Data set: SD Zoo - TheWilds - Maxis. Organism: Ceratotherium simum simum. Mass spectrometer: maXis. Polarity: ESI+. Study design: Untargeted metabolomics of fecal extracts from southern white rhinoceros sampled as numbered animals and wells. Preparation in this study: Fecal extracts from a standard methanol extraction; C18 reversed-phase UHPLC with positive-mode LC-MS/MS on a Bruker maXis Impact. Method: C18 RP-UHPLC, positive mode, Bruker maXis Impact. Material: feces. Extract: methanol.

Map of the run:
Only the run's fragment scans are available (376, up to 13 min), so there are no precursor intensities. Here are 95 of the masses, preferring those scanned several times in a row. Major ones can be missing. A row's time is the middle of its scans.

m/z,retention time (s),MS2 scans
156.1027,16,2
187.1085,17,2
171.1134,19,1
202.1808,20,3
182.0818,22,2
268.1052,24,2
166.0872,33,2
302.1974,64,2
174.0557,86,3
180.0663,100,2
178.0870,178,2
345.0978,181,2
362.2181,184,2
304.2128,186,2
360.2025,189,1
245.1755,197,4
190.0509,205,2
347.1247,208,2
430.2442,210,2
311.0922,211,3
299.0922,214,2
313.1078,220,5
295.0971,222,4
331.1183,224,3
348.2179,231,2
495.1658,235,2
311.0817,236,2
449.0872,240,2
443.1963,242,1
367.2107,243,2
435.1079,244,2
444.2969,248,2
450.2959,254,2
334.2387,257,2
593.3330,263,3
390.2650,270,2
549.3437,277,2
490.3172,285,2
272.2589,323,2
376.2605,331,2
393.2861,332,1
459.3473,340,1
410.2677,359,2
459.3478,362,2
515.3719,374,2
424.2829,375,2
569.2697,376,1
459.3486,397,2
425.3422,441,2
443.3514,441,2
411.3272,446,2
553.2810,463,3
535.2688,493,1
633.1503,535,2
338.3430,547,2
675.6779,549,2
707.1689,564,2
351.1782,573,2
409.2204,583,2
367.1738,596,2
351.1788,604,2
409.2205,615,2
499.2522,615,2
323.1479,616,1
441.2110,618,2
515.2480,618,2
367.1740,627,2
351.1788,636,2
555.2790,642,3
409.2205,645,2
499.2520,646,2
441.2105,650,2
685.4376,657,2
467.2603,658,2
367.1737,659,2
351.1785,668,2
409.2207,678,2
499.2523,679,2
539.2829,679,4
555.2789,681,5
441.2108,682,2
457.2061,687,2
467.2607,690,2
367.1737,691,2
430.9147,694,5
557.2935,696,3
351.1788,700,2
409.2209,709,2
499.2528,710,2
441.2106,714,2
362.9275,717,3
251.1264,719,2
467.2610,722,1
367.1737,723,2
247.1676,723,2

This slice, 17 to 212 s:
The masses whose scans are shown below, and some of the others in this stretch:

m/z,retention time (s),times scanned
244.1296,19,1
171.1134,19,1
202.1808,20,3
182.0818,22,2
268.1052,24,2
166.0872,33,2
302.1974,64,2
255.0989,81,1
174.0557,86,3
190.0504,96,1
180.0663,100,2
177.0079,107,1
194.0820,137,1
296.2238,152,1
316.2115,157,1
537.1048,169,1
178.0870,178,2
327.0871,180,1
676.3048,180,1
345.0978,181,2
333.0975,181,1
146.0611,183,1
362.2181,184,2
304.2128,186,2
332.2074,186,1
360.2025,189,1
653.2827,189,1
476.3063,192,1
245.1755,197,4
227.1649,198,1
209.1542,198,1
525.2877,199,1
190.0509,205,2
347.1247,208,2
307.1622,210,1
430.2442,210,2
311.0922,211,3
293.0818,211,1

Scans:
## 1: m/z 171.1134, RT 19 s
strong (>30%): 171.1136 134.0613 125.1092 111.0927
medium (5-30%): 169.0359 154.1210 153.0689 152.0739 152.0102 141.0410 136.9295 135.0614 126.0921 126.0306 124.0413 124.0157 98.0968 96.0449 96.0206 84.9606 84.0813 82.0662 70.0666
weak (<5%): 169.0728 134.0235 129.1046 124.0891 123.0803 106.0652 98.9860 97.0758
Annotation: Composition C8H15N2O2+; not identified further.
Peaks: 171.1136: precursor; 126.0921: C7H12NO+ (CH3NO lost); 125.1092: C7H13N2+ (CH2O2 lost); 111.0927: C6H11N2+ (C2H4O2 lost); 106.0652: C7H8N+; 98.0968: C6H12N+ (C2H3NO2 lost); 97.0758: C5H9N2+ (C3H6O2 lost); 96.0449: C5H6NO+ (C3H9NO lost); 96.0206: C5H4O2+•; 84.0813: C5H10N+ (C3H5NO2 lost); 82.0662: C5H8N+ (C3H7NO2 lost); 70.0666: C4H8N+ (C4H7NO2 lost)

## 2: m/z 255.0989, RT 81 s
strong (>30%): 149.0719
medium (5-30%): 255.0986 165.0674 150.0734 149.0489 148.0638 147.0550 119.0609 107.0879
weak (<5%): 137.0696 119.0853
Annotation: Composition C11H15N2O5+; not identified further.
Peaks: 255.0986: precursor; 165.0674: C8H9N2O2+ (C3H6O3 lost); 149.0719: C8H9N2O+ (C3H6O4 lost); 148.0638: C8H8N2O+•; 119.0853: C9H11+ (C2H4N2O5 lost); 119.0609: C7H7N2+ (C4H8O5 lost)

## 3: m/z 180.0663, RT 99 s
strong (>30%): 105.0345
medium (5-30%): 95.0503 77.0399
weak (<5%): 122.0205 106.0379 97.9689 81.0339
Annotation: Composition C9H10NO3+; not identified further. Likely class: Benzene and substituted derivatives.
Peaks: 105.0345: C7H5O+ (C2H5NO2 lost); 95.0503: C6H7O+ (C3H3NO2 lost); 77.0399: C6H5+ (C3H5NO3 lost)

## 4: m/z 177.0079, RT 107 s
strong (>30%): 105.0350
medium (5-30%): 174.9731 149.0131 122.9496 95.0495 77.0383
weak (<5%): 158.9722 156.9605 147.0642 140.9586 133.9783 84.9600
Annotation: Likely iron adduct ion: FeC5H10N2Na+. A better scan would help confirm this.

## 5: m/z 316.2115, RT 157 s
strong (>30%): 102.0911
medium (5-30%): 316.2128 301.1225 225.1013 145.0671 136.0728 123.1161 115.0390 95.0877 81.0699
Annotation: C16H30NO5+; most likely C16H29NO5 as [M+H]+. No structure assigned.
Ranked candidates for C16H29NO5 [M+H]+: COC(=O)CCC(=O)OCCN1C(C)(C)CC(O)CC1(C)C (0.11); CC1(C)CC(OC(=O)CCCC(=O)O)CC(C)(C)N1CCO (in silico) (0.03); COC(=O)CCC(=O)OC1CC(C)(C)N(CCO)C(C)(C)C1 (in silico) (0.03); none of these (0.83)
Peaks: 316.2128: precursor; 115.0390: C5H7O3+; 102.0911: C5H12NO+; 81.0699: C6H9+

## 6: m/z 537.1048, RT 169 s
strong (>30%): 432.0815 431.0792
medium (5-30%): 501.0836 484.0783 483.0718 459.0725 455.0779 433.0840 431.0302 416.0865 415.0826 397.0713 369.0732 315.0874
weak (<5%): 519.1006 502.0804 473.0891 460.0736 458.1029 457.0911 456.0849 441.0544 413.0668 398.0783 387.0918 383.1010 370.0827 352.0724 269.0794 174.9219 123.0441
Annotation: C27H21O12+; most likely C27H20O12 as [M+H]+. No structure assigned.
Peaks: 501.0836: C27H17O10+ (2 H2O lost); 483.0718: C27H15O9+ (3 H2O lost); 459.0725: C25H15O9+ (C2H6O3 lost); 455.0779: C26H15O8+; 431.0792: C24H15O8+ (C3H6O4 lost); 431.0302: C19H11O12+ (C8H10 lost); 415.0826: C24H15O7+ (C3H6O5 lost); 413.0668: C24H13O7+ (C3H8O5 lost); 397.0713: C24H13O6+ (C3H8O6 lost); 315.0874: C17H15O6+

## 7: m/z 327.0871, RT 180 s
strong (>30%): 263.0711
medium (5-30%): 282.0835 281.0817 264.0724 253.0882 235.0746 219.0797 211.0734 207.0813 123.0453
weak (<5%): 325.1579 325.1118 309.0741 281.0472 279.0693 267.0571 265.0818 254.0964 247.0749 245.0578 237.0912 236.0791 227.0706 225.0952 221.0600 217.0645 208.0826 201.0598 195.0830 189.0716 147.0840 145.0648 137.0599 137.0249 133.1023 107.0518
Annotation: Composition C18H15O6+; not identified further. A better scan would help confirm this.
Peaks: 281.0817: C17H13O4+ (CH2O2 lost); 263.0711: C17H11O3+ (CH2O2 + H2O lost); 253.0882: C16H13O3+ (C2H2O3 lost); 207.0813: C15H11O+ (C3H4O5 lost); 145.0648: C10H9O+ (C8H6O5 lost)

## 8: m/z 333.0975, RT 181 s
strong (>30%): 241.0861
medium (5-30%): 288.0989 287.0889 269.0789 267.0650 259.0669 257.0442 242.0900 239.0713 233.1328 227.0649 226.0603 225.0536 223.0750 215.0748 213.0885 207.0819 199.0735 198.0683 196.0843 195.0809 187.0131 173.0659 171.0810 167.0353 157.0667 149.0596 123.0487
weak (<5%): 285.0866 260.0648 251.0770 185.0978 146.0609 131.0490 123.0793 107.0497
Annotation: Tentative composition C17H17O7+. A better scan would help confirm this.
Peaks: 241.0861: C15H13O3+ (C2H4O4 lost); 239.0713: C15H11O3+ (C2H6O4 lost); 207.0819: C15H11O+ (C2H6O6 lost); 195.0809: C14H11O+ (C3H6O6 lost); 185.0978: C13H13O+ (C4H4O6 lost); 171.0810: C12H11O+ (C5H6O6 lost); 167.0353: C8H7O4+ (C9H10O3 lost); 157.0667: C11H9O+ (C6H8O6 lost); 131.0490: C9H7O+; 107.0497: C7H7O+

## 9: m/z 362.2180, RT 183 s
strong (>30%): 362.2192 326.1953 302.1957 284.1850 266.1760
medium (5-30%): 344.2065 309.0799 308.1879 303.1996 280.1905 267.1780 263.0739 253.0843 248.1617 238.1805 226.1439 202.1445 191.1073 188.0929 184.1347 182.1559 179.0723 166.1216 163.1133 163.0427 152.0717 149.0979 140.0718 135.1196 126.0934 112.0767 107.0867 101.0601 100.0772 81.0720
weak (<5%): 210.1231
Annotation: C17H32NO7+; most likely C17H31NO7 as [M+H]+. No structure assigned.

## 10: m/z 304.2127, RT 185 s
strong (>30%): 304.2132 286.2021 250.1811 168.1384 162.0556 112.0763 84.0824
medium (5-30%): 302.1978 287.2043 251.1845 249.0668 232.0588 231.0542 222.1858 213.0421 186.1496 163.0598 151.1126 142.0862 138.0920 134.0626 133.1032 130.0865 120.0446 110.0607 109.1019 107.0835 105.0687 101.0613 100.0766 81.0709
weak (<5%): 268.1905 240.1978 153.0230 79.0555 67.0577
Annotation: C15H30NO5+; most likely C15H29NO5 as [M+H]+. No structure assigned. Likely class: Fatty Acyls.
Ranked candidates for C15H29NO5 [M+H]+: O=C(O)CCCCCCCC(O)CNCCCCC(=O)O (in silico) (0.11); none of these (0.89)
Peaks: 304.2132: precursor; 286.2021: C15H28NO4+ (H2O lost); 250.1811: C15H24NO2+ (3 H2O lost); 240.1978: C14H26NO2+ (CH2O2 + H2O lost); 222.1858: C14H24NO+; 186.1496: C10H20NO2+ (C5H10O3 lost); 168.1384: C10H18NO+ (C5H12O4 lost); 151.1126: C10H15O+; 142.0862: C7H12NO2+ (C8H18O3 lost); 138.0920: C8H12NO+; 133.1032: C10H13+; 130.0865: C6H12NO2+ (C9H18O3 lost); 120.0446: C7H6NO+; 112.0763: C6H10NO+ (C9H20O4 lost); 110.0607: C6H8NO+; 109.1019: C8H13+ (C7H17NO5 lost); 101.0613: C5H9O2+; 100.0766: C5H10NO+; 84.0824: C5H10N+; 81.0709: C6H9+; 79.0555: C6H7+

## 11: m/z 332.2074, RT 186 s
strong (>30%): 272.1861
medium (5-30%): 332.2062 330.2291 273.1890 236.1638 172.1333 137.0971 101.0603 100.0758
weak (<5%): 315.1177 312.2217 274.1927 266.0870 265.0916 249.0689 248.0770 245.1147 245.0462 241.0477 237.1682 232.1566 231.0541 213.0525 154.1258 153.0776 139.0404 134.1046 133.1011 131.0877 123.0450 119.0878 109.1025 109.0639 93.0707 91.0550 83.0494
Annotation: C16H30NO6+; most likely C16H29NO6 as [M+H]+. No structure assigned.
Peaks: 332.2062: precursor; 272.1861: C14H26NO4+ (C2H4O2 lost); 172.1333: C9H18NO2+ (C7H12O4 lost); 137.0971: C9H13O+ (C7H17NO5 lost); 109.1025: C8H13+; 101.0603: C5H9O2+; 100.0758: C5H10NO+; 93.0707: C7H9+

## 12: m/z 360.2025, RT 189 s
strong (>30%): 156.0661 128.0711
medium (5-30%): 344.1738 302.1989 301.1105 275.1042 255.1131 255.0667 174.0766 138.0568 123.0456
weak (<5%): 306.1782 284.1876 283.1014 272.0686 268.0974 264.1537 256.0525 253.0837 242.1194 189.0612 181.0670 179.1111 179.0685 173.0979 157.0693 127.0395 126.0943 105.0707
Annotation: C17H30NO7+; most likely C17H29NO7 as [M+H]+. No structure assigned. A better scan would help confirm this.
Peaks: 344.1738: C16H26NO7+ (CH4 lost); 302.1989: C15H28NO5+ (C2H2O2 lost); 284.1876: C15H26NO4+ (C2H4O3 lost); 242.1194: C15H16NO2+; 181.0670: C13H9O+; 174.0766: C7H12NO4+ (C10H18O3 lost); 173.0979: C12H13O+; 156.0661: C7H10NO3+; 138.0568: C7H8NO2+; 128.0711: C6H10NO2+; 127.0395: C6H7O3+; 105.0707: C8H9+

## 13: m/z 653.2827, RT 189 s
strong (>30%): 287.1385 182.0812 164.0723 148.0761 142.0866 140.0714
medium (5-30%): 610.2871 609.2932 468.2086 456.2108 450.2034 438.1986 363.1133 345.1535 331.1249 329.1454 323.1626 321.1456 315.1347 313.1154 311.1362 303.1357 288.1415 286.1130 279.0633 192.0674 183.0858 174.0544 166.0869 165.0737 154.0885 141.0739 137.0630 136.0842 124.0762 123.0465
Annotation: Tentative composition C33H41N4O10+.
Peaks: 609.2932: C32H41N4O8+ (CO2 lost); 456.2108: C31H26N3O+; 345.1535: C11H25N2O10+; 331.1249: C24H15N2+; 329.1454: C12H25O10+; 323.1626: C16H23N2O5+; 321.1456: C16H21N2O5+; 315.1347: C17H19N2O4+; 303.1357: C16H19N2O4+; 279.0633: C12H11N2O6+; 192.0674: C10H10NO3+; 182.0812: C7H10N4O2+•; 166.0869: C9H12NO2+; 164.0723: C9H10NO2+; 154.0885: C8H12NO2+; 148.0761: C9H10NO+; 142.0866: C7H12NO2+; 140.0714: C7H10NO2+; 124.0762: C7H10NO+

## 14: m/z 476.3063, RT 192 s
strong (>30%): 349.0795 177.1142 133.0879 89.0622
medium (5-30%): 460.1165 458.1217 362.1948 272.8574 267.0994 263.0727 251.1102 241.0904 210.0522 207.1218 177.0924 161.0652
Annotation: Tentative composition C20H46NO11+.

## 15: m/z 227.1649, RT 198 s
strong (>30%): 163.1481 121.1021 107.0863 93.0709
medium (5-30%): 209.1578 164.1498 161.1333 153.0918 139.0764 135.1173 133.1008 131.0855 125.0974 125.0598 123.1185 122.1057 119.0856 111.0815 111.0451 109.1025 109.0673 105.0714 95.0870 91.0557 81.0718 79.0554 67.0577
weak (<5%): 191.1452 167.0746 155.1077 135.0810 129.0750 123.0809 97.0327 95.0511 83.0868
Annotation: C13H23O3+; most likely C13H22O3 as [M+H]+. No structure assigned.
Peaks: 161.1333: C12H17+; 155.1077: C9H15O2+ (C4H8O lost); 153.0918: C9H13O2+ (C4H10O lost); 139.0764: C8H11O2+ (C5H12O lost); 135.1173: C10H15+ (C3H8O3 lost); 131.0855: C10H11+; 125.0974: C8H13O+ (C5H10O2 lost); 125.0598: C7H9O2+ (C6H14O lost); 123.1185: C9H15+ (C4H8O3 lost); 123.0809: C8H11O+ (C5H12O2 lost); 121.1021: C9H13+ (C4H10O3 lost); 119.0856: C9H11+; 111.0815: C7H11O+ (C6H12O2 lost); 111.0451: C6H7O2+ (C7H16O lost); 109.1025: C8H13+ (C5H10O3 lost); 107.0863: C8H11+ (C5H12O3 lost); 105.0714: C8H9+; 95.0870: C7H11+ (C6H12O3 lost); 93.0709: C7H9+ (C6H14O3 lost); 91.0557: C7H7+; 83.0868: C6H11+ (C7H12O3 lost); 79.0554: C6H7+ (C7H16O3 lost)

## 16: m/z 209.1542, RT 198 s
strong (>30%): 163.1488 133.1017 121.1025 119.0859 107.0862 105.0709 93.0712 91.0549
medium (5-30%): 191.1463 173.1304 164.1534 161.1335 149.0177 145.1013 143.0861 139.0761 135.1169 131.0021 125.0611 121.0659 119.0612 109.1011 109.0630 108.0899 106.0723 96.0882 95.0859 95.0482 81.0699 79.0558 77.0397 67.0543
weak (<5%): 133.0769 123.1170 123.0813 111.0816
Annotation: Elutes with scan 15, and the two masses fit one molecule, C13H22O3, as [M+H]+ there and [M+H-H2O]+ here. So this ion is probably C13H21O2+.
Peaks: 163.1488: C12H19+ (CH2O2 lost); 161.1335: C12H17+ (CH4O2 lost); 145.1013: C11H13+; 143.0861: C11H11+; 139.0761: C8H11O2+ (C5H10 lost); 135.1169: C10H15+ (C3H6O2 lost); 133.1017: C10H13+ (C3H8O2 lost); 125.0611: C7H9O2+ (C6H12 lost); 123.1170: C9H15+ (C4H6O2 lost); 123.0813: C8H11O+ (C5H10O lost); 121.1025: C9H13+ (C4H8O2 lost); 121.0659: C8H9O+ (C5H12O lost); 119.0859: C9H11+ (C4H10O2 lost); 111.0816: C7H11O+ (C6H10O lost); 109.1011: C8H13+ (C5H8O2 lost); 107.0862: C8H11+ (C5H10O2 lost); 105.0709: C8H9+ (C5H12O2 lost); 95.0859: C7H11+ (C6H10O2 lost); 93.0712: C7H9+ (C6H12O2 lost); 91.0549: C7H7+ (C6H14O2 lost); 81.0699: C6H9+ (C7H12O2 lost); 79.0558: C6H7+ (C7H14O2 lost); 77.0397: C6H5+ (C7H16O2 lost); 67.0543: C5H7+ (C8H14O2 lost)

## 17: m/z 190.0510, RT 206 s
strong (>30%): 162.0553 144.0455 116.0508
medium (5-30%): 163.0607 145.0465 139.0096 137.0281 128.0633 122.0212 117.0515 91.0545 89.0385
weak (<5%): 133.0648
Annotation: Tentatively Kynurenic acid, O=C(O)c1cc(=O)c2ccccc2[nH]1 or a related isomer (C10H7NO3, [M+H]+). Likely class: Quinolines and derivatives.
Ranked candidates for C10H7NO3 [M+H]+: Kynurenic acid, O=C(O)c1cc(=O)c2ccccc2[nH]1 (0.38); 8-hydroxy-2-quinolinecarboxylic acid, O=C(O)c1ccc2cccc(O)c2n1 (0.05); none of these (0.57)
Peaks: 162.0553: C9H8NO2+ (CO lost); 144.0455: C9H6NO+ (CH2O2 lost); 116.0508: C8H6N+ (C2H2O3 lost); 91.0545: C7H7+ (C3HNO3 lost); 89.0385: C7H5+ (C3H3NO3 lost)

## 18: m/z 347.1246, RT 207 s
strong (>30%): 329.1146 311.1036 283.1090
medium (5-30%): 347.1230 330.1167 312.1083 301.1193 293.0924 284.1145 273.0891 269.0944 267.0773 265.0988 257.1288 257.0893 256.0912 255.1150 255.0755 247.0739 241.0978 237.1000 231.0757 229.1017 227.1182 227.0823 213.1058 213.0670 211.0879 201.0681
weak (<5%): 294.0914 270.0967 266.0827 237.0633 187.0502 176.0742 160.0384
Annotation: C17H19N2O6+; most likely C17H18N2O6 as [M+H]+. No structure assigned.
Ranked candidates for C17H18N2O6 [M+H]+: O=Cc1cc(CCC(=O)O)c(Cc2[nH]c(C=O)cc2CCC(=O)O)[nH]1 (0.20); none of these (0.80)
Peaks: 347.1230: precursor; 329.1146: C17H17N2O5+ (H2O lost); 311.1036: C17H15N2O4+ (2 H2O lost); 301.1193: C16H17N2O4+ (CH2O2 lost); 293.0924: C17H13N2O3+ (3 H2O lost); 283.1090: C16H15N2O3+ (CH2O2 + H2O lost); 273.0891: C14H13N2O4+ (C3H6O2 lost); 269.0944: C15H13N2O3+ (C2H6O3 lost); 267.0773: C15H11N2O3+; 266.0827: C16H12NO3+; 265.0988: C16H13N2O2+; 257.1288: C15H17N2O2+ (C2H2O4 lost); 255.1150: C15H15N2O2+ (C2H4O4 lost); 255.0755: C11H13NO6+•; 247.0739: C12H11N2O4+ (C5H8O2 lost); 241.0978: C14H13N2O2+ (C3H6O4 lost); 227.1182: C14H15N2O+ (C3H4O5 lost); 227.0823: C13H11N2O2+ (C4H8O4 lost); 213.0670: C12H9N2O2+ (C5H10O4 lost); 211.0879: C13H11N2O+ (C4H8O5 lost); 201.0681: C11H9N2O2+ (C6H10O4 lost)

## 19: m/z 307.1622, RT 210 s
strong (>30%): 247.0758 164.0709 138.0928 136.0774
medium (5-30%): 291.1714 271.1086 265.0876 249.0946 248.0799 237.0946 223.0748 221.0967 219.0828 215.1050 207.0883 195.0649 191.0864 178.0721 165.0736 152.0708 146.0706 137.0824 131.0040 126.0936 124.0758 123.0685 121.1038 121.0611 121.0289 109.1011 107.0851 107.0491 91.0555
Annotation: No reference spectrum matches. No confident formula. By mass alone: 138.0928 C8H12NO+, 136.0774 C8H10NO+, 91.0555 C7H7+. Often a marker: 136.0774 (tyrosine immonium); isomers are possible.

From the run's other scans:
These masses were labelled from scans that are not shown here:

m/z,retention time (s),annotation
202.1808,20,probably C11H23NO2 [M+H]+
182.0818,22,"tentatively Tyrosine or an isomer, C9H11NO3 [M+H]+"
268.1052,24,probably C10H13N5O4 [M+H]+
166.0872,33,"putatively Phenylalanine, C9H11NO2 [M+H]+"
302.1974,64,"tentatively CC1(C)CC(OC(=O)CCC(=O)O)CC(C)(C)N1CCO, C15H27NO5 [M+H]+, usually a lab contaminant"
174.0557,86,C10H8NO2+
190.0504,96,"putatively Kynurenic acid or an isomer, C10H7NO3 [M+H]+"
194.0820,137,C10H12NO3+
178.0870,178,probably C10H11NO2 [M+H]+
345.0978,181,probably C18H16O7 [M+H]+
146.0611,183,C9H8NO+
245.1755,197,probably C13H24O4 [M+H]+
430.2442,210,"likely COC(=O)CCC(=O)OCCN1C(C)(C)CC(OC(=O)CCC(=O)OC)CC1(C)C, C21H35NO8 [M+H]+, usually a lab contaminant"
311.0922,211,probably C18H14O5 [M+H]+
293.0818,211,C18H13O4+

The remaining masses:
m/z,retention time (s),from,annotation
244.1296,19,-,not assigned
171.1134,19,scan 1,C8H15N2O2+
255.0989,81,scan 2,C11H15N2O5+
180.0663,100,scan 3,C9H10NO3+
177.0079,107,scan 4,probably an iron adduct ion
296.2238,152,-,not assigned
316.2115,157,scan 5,probably C16H29NO5 [M+H]+
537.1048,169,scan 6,probably C27H20O12 [M+H]+
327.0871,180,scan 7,probably C18H15O6+
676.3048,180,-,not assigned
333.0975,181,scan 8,tentatively C17H17O7+
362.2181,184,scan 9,probably C17H31NO7 [M+H]+
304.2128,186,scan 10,probably C15H29NO5 [M+H]+
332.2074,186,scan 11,probably C16H29NO6 [M+H]+
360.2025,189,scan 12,probably C17H29NO7 [M+H]+
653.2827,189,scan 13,tentatively C33H41N4O10+
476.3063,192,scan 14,tentatively C20H46NO11+
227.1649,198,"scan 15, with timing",probably [M+H-H2O]+ of the molecule that gives 245.1755 (C13H24O4)
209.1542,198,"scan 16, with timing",probably [M+H-2H2O]+ of the molecule that gives 245.1755 (C13H24O4)
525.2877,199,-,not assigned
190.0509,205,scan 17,"tentatively Kynurenic acid or an isomer, C10H7NO3 [M+H]+"
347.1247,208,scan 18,probably C17H18N2O6 [M+H]+
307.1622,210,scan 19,not assigned

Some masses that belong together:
- At 197 s, 3 masses probably come from one molecule, C13H24O4: 245.1755 [M+H]+, 227.1649 [M+H-H2O]+ and 209.1542 [M+H-2H2O]+.